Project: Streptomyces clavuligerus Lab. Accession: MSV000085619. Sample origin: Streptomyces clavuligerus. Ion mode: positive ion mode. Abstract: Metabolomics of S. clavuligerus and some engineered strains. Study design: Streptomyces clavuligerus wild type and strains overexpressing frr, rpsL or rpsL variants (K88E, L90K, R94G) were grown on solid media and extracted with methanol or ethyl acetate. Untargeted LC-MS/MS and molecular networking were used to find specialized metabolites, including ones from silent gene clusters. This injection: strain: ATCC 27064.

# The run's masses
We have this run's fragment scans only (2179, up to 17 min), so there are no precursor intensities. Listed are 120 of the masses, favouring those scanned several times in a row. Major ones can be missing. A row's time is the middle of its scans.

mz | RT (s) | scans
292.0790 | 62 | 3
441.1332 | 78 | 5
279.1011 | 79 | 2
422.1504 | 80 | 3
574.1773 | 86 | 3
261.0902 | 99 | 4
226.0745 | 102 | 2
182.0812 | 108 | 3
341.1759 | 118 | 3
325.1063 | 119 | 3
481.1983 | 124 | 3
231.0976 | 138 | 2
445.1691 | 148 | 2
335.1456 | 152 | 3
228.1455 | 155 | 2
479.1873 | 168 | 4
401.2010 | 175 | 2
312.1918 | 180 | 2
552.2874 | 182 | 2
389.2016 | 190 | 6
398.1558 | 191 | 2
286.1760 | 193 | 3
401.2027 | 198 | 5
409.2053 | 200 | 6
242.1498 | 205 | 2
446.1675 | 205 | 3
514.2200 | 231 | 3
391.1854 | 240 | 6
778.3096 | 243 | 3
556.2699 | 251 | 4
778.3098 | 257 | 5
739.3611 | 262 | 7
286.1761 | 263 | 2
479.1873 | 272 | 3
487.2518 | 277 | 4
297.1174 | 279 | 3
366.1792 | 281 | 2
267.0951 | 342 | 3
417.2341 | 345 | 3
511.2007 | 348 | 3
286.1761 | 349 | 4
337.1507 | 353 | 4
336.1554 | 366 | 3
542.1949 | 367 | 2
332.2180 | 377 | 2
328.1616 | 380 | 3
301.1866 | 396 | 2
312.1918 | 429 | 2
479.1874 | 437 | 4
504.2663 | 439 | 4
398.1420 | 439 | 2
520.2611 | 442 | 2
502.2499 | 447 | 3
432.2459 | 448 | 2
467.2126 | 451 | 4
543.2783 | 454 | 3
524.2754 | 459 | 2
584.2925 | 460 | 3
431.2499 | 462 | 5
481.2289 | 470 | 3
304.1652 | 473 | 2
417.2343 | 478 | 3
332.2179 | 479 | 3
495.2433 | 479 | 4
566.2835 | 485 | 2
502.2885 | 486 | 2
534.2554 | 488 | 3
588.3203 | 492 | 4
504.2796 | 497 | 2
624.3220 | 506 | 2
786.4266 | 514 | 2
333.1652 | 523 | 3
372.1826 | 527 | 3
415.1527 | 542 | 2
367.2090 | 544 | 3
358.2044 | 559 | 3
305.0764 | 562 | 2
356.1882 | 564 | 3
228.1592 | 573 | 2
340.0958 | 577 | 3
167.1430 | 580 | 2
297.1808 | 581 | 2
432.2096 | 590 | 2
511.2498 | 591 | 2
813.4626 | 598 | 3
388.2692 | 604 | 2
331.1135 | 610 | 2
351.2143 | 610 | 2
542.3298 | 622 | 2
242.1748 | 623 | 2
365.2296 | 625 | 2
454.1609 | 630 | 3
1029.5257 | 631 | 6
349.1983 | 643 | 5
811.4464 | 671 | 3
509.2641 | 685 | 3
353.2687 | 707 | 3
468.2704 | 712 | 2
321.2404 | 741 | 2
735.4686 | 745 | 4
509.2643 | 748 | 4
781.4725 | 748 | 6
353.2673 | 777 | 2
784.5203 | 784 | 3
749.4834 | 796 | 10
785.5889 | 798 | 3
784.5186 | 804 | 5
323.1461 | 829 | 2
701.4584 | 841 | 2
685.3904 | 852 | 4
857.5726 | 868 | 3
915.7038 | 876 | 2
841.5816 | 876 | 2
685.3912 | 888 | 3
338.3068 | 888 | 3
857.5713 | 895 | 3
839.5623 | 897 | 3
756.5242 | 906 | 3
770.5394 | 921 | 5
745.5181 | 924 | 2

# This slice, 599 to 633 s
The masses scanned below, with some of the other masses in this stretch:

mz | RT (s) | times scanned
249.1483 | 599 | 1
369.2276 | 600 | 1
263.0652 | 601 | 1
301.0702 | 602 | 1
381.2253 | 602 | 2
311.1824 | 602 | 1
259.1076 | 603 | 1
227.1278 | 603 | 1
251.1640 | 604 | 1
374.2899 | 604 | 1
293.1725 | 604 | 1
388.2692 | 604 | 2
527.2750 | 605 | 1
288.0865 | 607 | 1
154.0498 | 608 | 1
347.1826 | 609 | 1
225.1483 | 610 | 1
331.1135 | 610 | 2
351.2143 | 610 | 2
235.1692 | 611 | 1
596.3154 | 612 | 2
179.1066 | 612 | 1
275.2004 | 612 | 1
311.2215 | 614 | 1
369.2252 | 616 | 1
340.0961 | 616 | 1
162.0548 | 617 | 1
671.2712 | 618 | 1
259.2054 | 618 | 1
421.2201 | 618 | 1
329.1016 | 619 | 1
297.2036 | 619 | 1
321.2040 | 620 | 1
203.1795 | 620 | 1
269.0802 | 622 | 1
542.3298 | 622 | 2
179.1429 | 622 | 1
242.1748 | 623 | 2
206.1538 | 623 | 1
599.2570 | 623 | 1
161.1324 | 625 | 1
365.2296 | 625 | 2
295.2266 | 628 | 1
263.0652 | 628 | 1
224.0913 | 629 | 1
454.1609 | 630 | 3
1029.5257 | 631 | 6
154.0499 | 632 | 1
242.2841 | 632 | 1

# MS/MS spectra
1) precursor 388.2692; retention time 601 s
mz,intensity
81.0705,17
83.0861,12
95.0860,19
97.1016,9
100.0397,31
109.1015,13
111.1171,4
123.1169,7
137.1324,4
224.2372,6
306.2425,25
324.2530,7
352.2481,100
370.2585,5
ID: C20H38NO6+; most likely C20H37NO6 as [M+H]+. No structure assigned. Estimated probability 0.99.
Fragment ions:
  81.0705 C6H9+
  83.0861 C6H11+
  95.0860 C7H11+
  97.1016 C7H13+
  100.0397 C4H6NO2+
  109.1015 C8H13+
  123.1169 C9H15+
  137.1324 C10H17+
  224.2372 C15H30N+ (loss of C5H8O6)
  306.2425 C19H32NO2+
  324.2530 C19H34NO3+ (loss of CH2O2 + H2O)
  352.2481 C20H34NO4+ (loss of 2 H2O)
  370.2585 C20H36NO5+ (loss of H2O)

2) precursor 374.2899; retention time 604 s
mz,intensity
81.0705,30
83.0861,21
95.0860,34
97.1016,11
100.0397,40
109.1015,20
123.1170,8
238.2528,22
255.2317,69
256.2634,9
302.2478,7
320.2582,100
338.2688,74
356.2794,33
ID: C20H40NO5+; most likely C20H39NO5 as [M+H]+. No structure assigned. Estimated probability 0.99. Class: Fatty Acyls.
Fragment ions:
  81.0705 C6H9+
  83.0861 C6H11+
  95.0860 C7H11+
  97.1016 C7H13+
  100.0397 C4H6NO2+
  109.1015 C8H13+
  123.1170 C9H15+
  238.2528 C16H32N+ (loss of C4H8O5)
  255.2317 C16H31O2+ (loss of C4H9NO3)
  256.2634 C16H34NO+ (loss of C4H6O4)
  302.2478 C20H32NO+
  320.2582 C20H34NO2+ (loss of 3 H2O)
  338.2688 C20H36NO3+ (loss of 2 H2O)
  356.2794 C20H38NO4+ (loss of H2O)

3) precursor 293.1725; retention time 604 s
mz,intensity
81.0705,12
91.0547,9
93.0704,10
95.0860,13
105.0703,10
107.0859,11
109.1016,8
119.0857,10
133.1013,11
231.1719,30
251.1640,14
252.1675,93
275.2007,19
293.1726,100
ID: Tentative composition C15H26NaO4+. This spectrum alone may not be enough to confirm it. Estimated probability 0.55.
Fragment ions:
  81.0705 C6H9+
  91.0547 C7H7+
  93.0704 C7H9+
  95.0860 C7H11+ (loss of C8H15NaO4)
  105.0703 C8H9+
  107.0859 C8H11+ (loss of C7H15NaO4)
  109.1016 C8H13+ (loss of C7H13NaO4)
  119.0857 C9H11+
  133.1013 C10H13+
  231.1719 C14H24NaO+ (loss of CH2O3)
  251.1640 C15H23O3+
  293.1726 C15H26NaO4+ precursor

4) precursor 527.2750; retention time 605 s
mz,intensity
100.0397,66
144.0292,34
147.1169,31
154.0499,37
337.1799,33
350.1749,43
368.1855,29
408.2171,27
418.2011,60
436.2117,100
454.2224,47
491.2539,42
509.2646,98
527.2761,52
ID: C29H39N2O7+; most likely C29H38N2O7 as [M+H]+. No structure assigned. Estimated probability 0.86.
Fragment ions:
  100.0397 C4H6NO2+
  144.0292 C5H6NO4+
  147.1169 C11H15+
  154.0499 C7H8NO3+
  337.1799 C22H25O3+ (loss of C7H14N2O4)
  350.1749 C22H24NO3+ (loss of C7H15NO4)
  368.1855 C22H26NO4+ (loss of C7H13NO3)
  408.2171 C25H30NO4+ (loss of C4H9NO3)
  418.2011 C26H28NO4+
  436.2117 C26H30NO5+ (loss of C3H9NO2)
  454.2224 C26H32NO6+ (loss of C3H7NO)
  491.2539 C29H35N2O5+ (loss of 2 H2O)
  509.2646 C29H37N2O6+ (loss of H2O)
  527.2761 C29H39N2O7+ precursor
Ranked candidates for C29H38N2O7 [M+H]+:
  0.10 10-epi-hydroxymaltophilin, CCC1CC2CC3C4CC=CC(=O)NCCC(O)C5NC(=O)C(=C(O)C=CC4CC(=O)C3C2(O)C1C)C5=O
  0.90 not listed

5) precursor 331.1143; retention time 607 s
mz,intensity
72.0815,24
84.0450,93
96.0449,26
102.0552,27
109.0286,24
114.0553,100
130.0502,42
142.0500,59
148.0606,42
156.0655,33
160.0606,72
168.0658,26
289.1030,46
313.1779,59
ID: C13H19N2O8+; most likely C13H18N2O8 as [M+H]+. No structure assigned. Estimated probability 0.81. Class: Carboxylic acids and derivatives.
Fragment ions:
  72.0815 C4H10N+
  84.0450 C4H6NO+
  96.0449 C5H6NO+
  102.0552 C4H8NO2+
  109.0286 C6H5O2+
  114.0553 C5H8NO2+
  130.0502 C5H8NO3+
  142.0500 C6H8NO3+ (loss of C7H11NO5)
  148.0606 C5H10NO4+ (loss of C8H9NO4)
  156.0655 C7H10NO3+ (loss of C6H9NO5)
  160.0606 C6H10NO4+ (loss of C7H9NO4)
  168.0658 C8H10NO3+ (loss of C5H9NO5)
  289.1030 C11H17N2O7+ (loss of C2H2O)

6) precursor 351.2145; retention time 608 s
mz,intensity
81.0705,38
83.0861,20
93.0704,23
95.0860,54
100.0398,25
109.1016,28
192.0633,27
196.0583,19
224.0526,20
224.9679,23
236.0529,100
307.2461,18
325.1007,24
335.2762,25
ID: Low-mass fragments fit 109.1016 C8H13+, 100.0398 C4H6NO2+, 95.0860 C7H11+, 93.0704 C7H9+, 83.0861 C6H11+, 81.0705 C6H9+.

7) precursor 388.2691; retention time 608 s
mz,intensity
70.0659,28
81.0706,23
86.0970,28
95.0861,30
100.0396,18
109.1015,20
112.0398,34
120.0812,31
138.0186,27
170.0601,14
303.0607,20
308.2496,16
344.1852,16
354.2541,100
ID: Tentative composition C20H38NO6+. Estimated probability 0.57.
Fragment ions:
  70.0659 C4H8N+
  81.0706 C6H9+
  86.0970 C5H12N+
  95.0861 C7H11+
  100.0396 C4H6NO2+
  109.1015 C8H13+
  112.0398 C5H6NO2+
  120.0812 C8H10N+
  138.0186 C6H4NO3+
  170.0601 C11H8NO+

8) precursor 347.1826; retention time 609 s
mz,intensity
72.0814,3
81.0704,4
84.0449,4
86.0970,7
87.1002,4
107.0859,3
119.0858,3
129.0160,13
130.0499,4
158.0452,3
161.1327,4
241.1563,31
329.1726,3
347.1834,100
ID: Losses from the precursor: H2O to 329.1726. Low-mass fragments fit 161.1327 C12H17+, 158.0452 C6H8NO4+, 130.0499 C5H8NO3+, 119.0858 C9H11+, 107.0859 C8H11+, 86.0970 C5H12N+, 84.0449 C4H6NO+, 81.0704 C6H9+, 72.0814 C4H10N+.

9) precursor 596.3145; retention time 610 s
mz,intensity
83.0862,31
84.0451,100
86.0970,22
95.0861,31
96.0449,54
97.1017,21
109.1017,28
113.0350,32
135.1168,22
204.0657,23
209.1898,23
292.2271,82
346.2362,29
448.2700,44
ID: Ranked ion formulas (unconfirmed): C24H46N5O12+ 0.10. Low-mass fragments fit 135.1168 C10H15+, 113.0350 C4H5N2O2+, 109.1017 C8H13+, 97.1017 C7H13+, 96.0449 C5H6NO+, 95.0861 C7H11+, 86.0970 C5H12N+, 84.0451 C4H6NO+, 83.0862 C6H11+.

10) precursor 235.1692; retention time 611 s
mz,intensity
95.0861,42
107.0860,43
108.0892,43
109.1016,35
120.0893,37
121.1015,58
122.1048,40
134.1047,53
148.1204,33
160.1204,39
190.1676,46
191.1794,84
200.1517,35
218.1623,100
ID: Losses from the precursor: CO2 to 191.1794. Low-mass fragments fit 121.1015 C9H13+, 109.1016 C8H13+, 107.0860 C8H11+, 95.0861 C7H11+.

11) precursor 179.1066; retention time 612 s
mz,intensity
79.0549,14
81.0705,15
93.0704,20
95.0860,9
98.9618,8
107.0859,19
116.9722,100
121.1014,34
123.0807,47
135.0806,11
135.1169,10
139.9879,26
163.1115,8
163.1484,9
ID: Ion formula C11H15O2+; adduct and structure open. Estimated probability 0.96.
Fragment ions:
  79.0549 C6H7+ (loss of C5H8O2)
  81.0705 C6H9+ (loss of C5H6O2)
  93.0704 C7H9+ (loss of C4H6O2)
  95.0860 C7H11+ (loss of C4H4O2)
  107.0859 C8H11+ (loss of C3H4O2)
  121.1014 C9H13+ (loss of C2H2O2)
  123.0807 C8H11O+ (loss of C3H4O)
  135.0806 C9H11O+ (loss of C2H4O)
  135.1169 C10H15+ (loss of CO2)

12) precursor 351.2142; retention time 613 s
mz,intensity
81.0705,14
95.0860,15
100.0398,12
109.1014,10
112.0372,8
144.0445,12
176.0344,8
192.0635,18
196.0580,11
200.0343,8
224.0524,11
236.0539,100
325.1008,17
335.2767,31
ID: Tentative composition C18H32NaO5+. This spectrum alone may not be enough to confirm it. Some main peaks are unassigned, so the spectrum may be mixed.

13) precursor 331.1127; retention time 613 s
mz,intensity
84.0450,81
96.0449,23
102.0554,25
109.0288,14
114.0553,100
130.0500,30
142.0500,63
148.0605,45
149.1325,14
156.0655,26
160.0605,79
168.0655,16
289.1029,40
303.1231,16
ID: C13H19N2O8+; most likely C13H18N2O8 as [M+H]+. No structure assigned. Estimated probability 0.82. Class: Carboxylic acids and derivatives.
Fragment ions:
  84.0450 C4H6NO+
  96.0449 C5H6NO+
  102.0554 C4H8NO2+
  109.0288 C6H5O2+
  114.0553 C5H8NO2+
  130.0500 C5H8NO3+
  142.0500 C6H8NO3+ (loss of C7H11NO5)
  148.0605 C5H10NO4+ (loss of C8H9NO4)
  149.1325 C11H17+ (loss of C2H2N2O8)
  156.0655 C7H10NO3+ (loss of C6H9NO5)
  160.0605 C6H10NO4+ (loss of C7H9NO4)
  168.0655 C8H10NO3+ (loss of C5H9NO5)
  289.1029 C11H17N2O7+ (loss of C2H2O)

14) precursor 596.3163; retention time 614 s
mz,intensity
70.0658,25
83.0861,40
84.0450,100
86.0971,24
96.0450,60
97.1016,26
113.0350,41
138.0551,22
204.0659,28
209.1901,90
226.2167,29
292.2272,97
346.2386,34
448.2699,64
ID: Low-mass fragments fit 138.0551 C7H8NO2+, 113.0350 C4H5N2O2+, 97.1016 C7H13+, 96.0450 C5H6NO+, 86.0971 C5H12N+, 84.0450 C4H6NO+, 83.0861 C6H11+.

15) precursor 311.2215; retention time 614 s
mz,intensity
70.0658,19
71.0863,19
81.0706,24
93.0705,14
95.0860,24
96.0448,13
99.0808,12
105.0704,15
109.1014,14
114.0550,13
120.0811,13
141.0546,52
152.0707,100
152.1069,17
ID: Low-mass fragments fit 141.0546 C7H9O3+, 120.0811 C8H10N+, 109.1014 C8H13+, 105.0704 C8H9+, 99.0808 C6H11O+, 96.0448 C5H6NO+, 95.0860 C7H11+, 93.0705 C7H9+.

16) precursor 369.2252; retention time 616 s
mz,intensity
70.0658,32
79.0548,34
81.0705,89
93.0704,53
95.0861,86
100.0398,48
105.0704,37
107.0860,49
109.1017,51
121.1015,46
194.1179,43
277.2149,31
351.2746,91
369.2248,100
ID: Low-mass fragments fit 121.1015 C9H13+, 109.1017 C8H13+, 107.0860 C8H11+, 105.0704 C8H9+, 100.0398 C4H6NO2+, 95.0861 C7H11+, 93.0704 C7H9+, 81.0705 C6H9+, 79.0548 C6H7+, 70.0658 C4H8N+.

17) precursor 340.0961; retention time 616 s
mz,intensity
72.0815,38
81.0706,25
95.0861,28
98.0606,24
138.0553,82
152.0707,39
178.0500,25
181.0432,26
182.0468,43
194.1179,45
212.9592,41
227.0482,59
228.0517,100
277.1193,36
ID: Low-mass fragments fit 152.0707 C8H10NO2+, 138.0553 C7H8NO2+, 98.0606 C5H8NO+, 95.0861 C7H11+.

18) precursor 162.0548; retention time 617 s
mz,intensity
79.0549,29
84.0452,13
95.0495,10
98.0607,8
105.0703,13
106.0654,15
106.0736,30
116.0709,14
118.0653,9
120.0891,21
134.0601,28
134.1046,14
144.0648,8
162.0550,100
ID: Ion formula C9H8NO2+; adduct and structure open.

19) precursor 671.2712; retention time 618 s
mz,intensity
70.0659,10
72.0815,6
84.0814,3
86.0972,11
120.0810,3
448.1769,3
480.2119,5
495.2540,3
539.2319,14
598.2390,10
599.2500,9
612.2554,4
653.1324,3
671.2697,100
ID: Low-mass fragments fit 120.0810 C8H10N+, 84.0814 C5H10N+.

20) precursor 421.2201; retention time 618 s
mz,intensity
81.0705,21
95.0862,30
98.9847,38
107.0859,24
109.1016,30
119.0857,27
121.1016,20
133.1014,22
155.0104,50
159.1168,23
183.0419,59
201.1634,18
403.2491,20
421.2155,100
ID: Low-mass fragments fit 159.1168 C12H15+, 133.1014 C10H13+, 121.1016 C9H13+, 119.0857 C9H11+, 109.1016 C8H13+, 107.0859 C8H11+, 95.0862 C7H11+, 81.0705 C6H9+.

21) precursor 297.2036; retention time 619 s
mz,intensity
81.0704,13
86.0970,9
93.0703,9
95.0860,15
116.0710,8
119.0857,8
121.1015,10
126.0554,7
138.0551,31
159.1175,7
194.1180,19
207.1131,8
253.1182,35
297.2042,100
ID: Low-mass fragments fit 95.0860 C7H11+, 93.0703 C7H9+, 86.0970 C5H12N+, 81.0704 C6H9+.

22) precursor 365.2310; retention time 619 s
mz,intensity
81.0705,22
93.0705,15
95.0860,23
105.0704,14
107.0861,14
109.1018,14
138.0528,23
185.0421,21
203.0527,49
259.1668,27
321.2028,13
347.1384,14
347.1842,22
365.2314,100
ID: Low-mass fragments fit 109.1018 C8H13+, 107.0861 C8H11+, 105.0704 C8H9+, 95.0860 C7H11+, 93.0705 C7H9+, 81.0705 C6H9+.

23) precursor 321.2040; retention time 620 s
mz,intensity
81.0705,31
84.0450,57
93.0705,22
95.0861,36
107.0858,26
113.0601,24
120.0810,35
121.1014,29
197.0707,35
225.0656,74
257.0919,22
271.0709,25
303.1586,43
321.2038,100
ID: Low-mass fragments fit 121.1014 C9H13+, 120.0810 C8H10N+, 113.0601 C6H9O2+, 107.0858 C8H11+, 95.0861 C7H11+, 93.0705 C7H9+, 84.0450 C4H6NO+, 81.0705 C6H9+.

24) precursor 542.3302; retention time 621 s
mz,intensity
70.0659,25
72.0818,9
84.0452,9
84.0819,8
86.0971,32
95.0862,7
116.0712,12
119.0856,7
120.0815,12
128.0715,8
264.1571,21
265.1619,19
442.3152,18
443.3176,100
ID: Ranked ion formulas (unconfirmed): C32H48NO4S+ 0.13. Low-mass fragments fit 120.0815 C8H10N+, 119.0856 C9H11+, 116.0712 C5H10NO2+, 95.0862 C7H11+, 86.0971 C5H12N+.

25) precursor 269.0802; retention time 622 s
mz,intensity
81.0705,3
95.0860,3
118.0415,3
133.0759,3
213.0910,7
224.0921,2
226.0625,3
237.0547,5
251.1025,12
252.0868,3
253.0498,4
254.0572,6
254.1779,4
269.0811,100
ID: Reads as calcium adduct ion (CaC10H17N2O4+). Estimated probability 0.55.

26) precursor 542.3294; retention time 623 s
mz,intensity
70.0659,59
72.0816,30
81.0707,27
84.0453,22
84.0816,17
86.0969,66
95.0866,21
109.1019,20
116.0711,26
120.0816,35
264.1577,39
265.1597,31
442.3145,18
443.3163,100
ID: Low-mass fragments fit 116.0711 C5H10NO2+, 109.1019 C8H13+, 86.0969 C5H12N+.

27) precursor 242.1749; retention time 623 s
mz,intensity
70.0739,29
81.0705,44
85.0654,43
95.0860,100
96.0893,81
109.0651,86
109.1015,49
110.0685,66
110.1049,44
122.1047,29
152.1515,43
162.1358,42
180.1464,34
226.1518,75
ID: Ion formula C13H24NO3+; adduct and structure open. Some main peaks are unassigned, so the spectrum may be mixed.

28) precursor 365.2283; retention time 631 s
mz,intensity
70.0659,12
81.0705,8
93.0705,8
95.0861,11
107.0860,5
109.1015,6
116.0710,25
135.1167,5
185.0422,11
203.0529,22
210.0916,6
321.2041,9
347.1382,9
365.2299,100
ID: Low-mass fragments fit 135.1167 C10H15+, 116.0710 C5H10NO2+, 109.1015 C8H13+, 107.0860 C8H11+, 95.0861 C7H11+, 93.0705 C7H9+, 81.0705 C6H9+.

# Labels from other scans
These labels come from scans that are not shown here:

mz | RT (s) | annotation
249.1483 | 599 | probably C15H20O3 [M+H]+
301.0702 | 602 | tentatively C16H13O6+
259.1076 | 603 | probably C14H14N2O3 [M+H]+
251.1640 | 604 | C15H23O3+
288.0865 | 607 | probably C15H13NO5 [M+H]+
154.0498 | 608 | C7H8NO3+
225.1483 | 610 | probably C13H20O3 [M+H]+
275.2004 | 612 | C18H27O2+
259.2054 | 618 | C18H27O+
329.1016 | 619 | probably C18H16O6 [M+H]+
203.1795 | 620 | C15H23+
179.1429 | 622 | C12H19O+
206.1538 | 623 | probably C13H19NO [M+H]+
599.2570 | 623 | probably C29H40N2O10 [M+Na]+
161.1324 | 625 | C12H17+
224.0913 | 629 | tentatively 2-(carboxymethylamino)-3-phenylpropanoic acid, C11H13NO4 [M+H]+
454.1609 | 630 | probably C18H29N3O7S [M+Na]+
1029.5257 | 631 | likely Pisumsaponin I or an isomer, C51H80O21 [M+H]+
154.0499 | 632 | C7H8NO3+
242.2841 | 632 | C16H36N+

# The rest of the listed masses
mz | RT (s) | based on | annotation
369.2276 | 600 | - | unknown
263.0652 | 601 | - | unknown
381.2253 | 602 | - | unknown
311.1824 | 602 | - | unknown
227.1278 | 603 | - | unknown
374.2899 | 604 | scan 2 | probably C20H39NO5 [M+H]+
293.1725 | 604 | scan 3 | tentatively C15H26NaO4+
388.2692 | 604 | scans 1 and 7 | probably C20H37NO6 [M+H]+
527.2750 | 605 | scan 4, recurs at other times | probably C29H38N2O7 [M+H]+ (perhaps background, or a peak's tail)
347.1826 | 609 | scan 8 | unknown
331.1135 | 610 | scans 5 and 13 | probably C13H18N2O8 [M+H]+
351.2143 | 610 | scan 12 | tentatively C18H32NaO5+ (the spectrum may be mixed)
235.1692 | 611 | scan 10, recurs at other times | unknown (perhaps background, or a peak's tail)
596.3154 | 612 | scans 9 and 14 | unknown
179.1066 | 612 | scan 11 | C11H15O2+
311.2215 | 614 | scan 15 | unknown
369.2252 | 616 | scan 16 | unknown
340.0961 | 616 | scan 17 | unknown
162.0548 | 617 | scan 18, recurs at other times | probably C9H8NO2+ (perhaps background, or a peak's tail)
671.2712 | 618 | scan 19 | unknown
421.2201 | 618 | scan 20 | unknown
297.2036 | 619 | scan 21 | unknown
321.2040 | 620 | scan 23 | unknown
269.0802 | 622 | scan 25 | probably a calcium adduct ion
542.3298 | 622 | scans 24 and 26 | unknown
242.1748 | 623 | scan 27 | probably C13H24NO3+ (the spectrum may be mixed)
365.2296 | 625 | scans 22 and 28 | unknown
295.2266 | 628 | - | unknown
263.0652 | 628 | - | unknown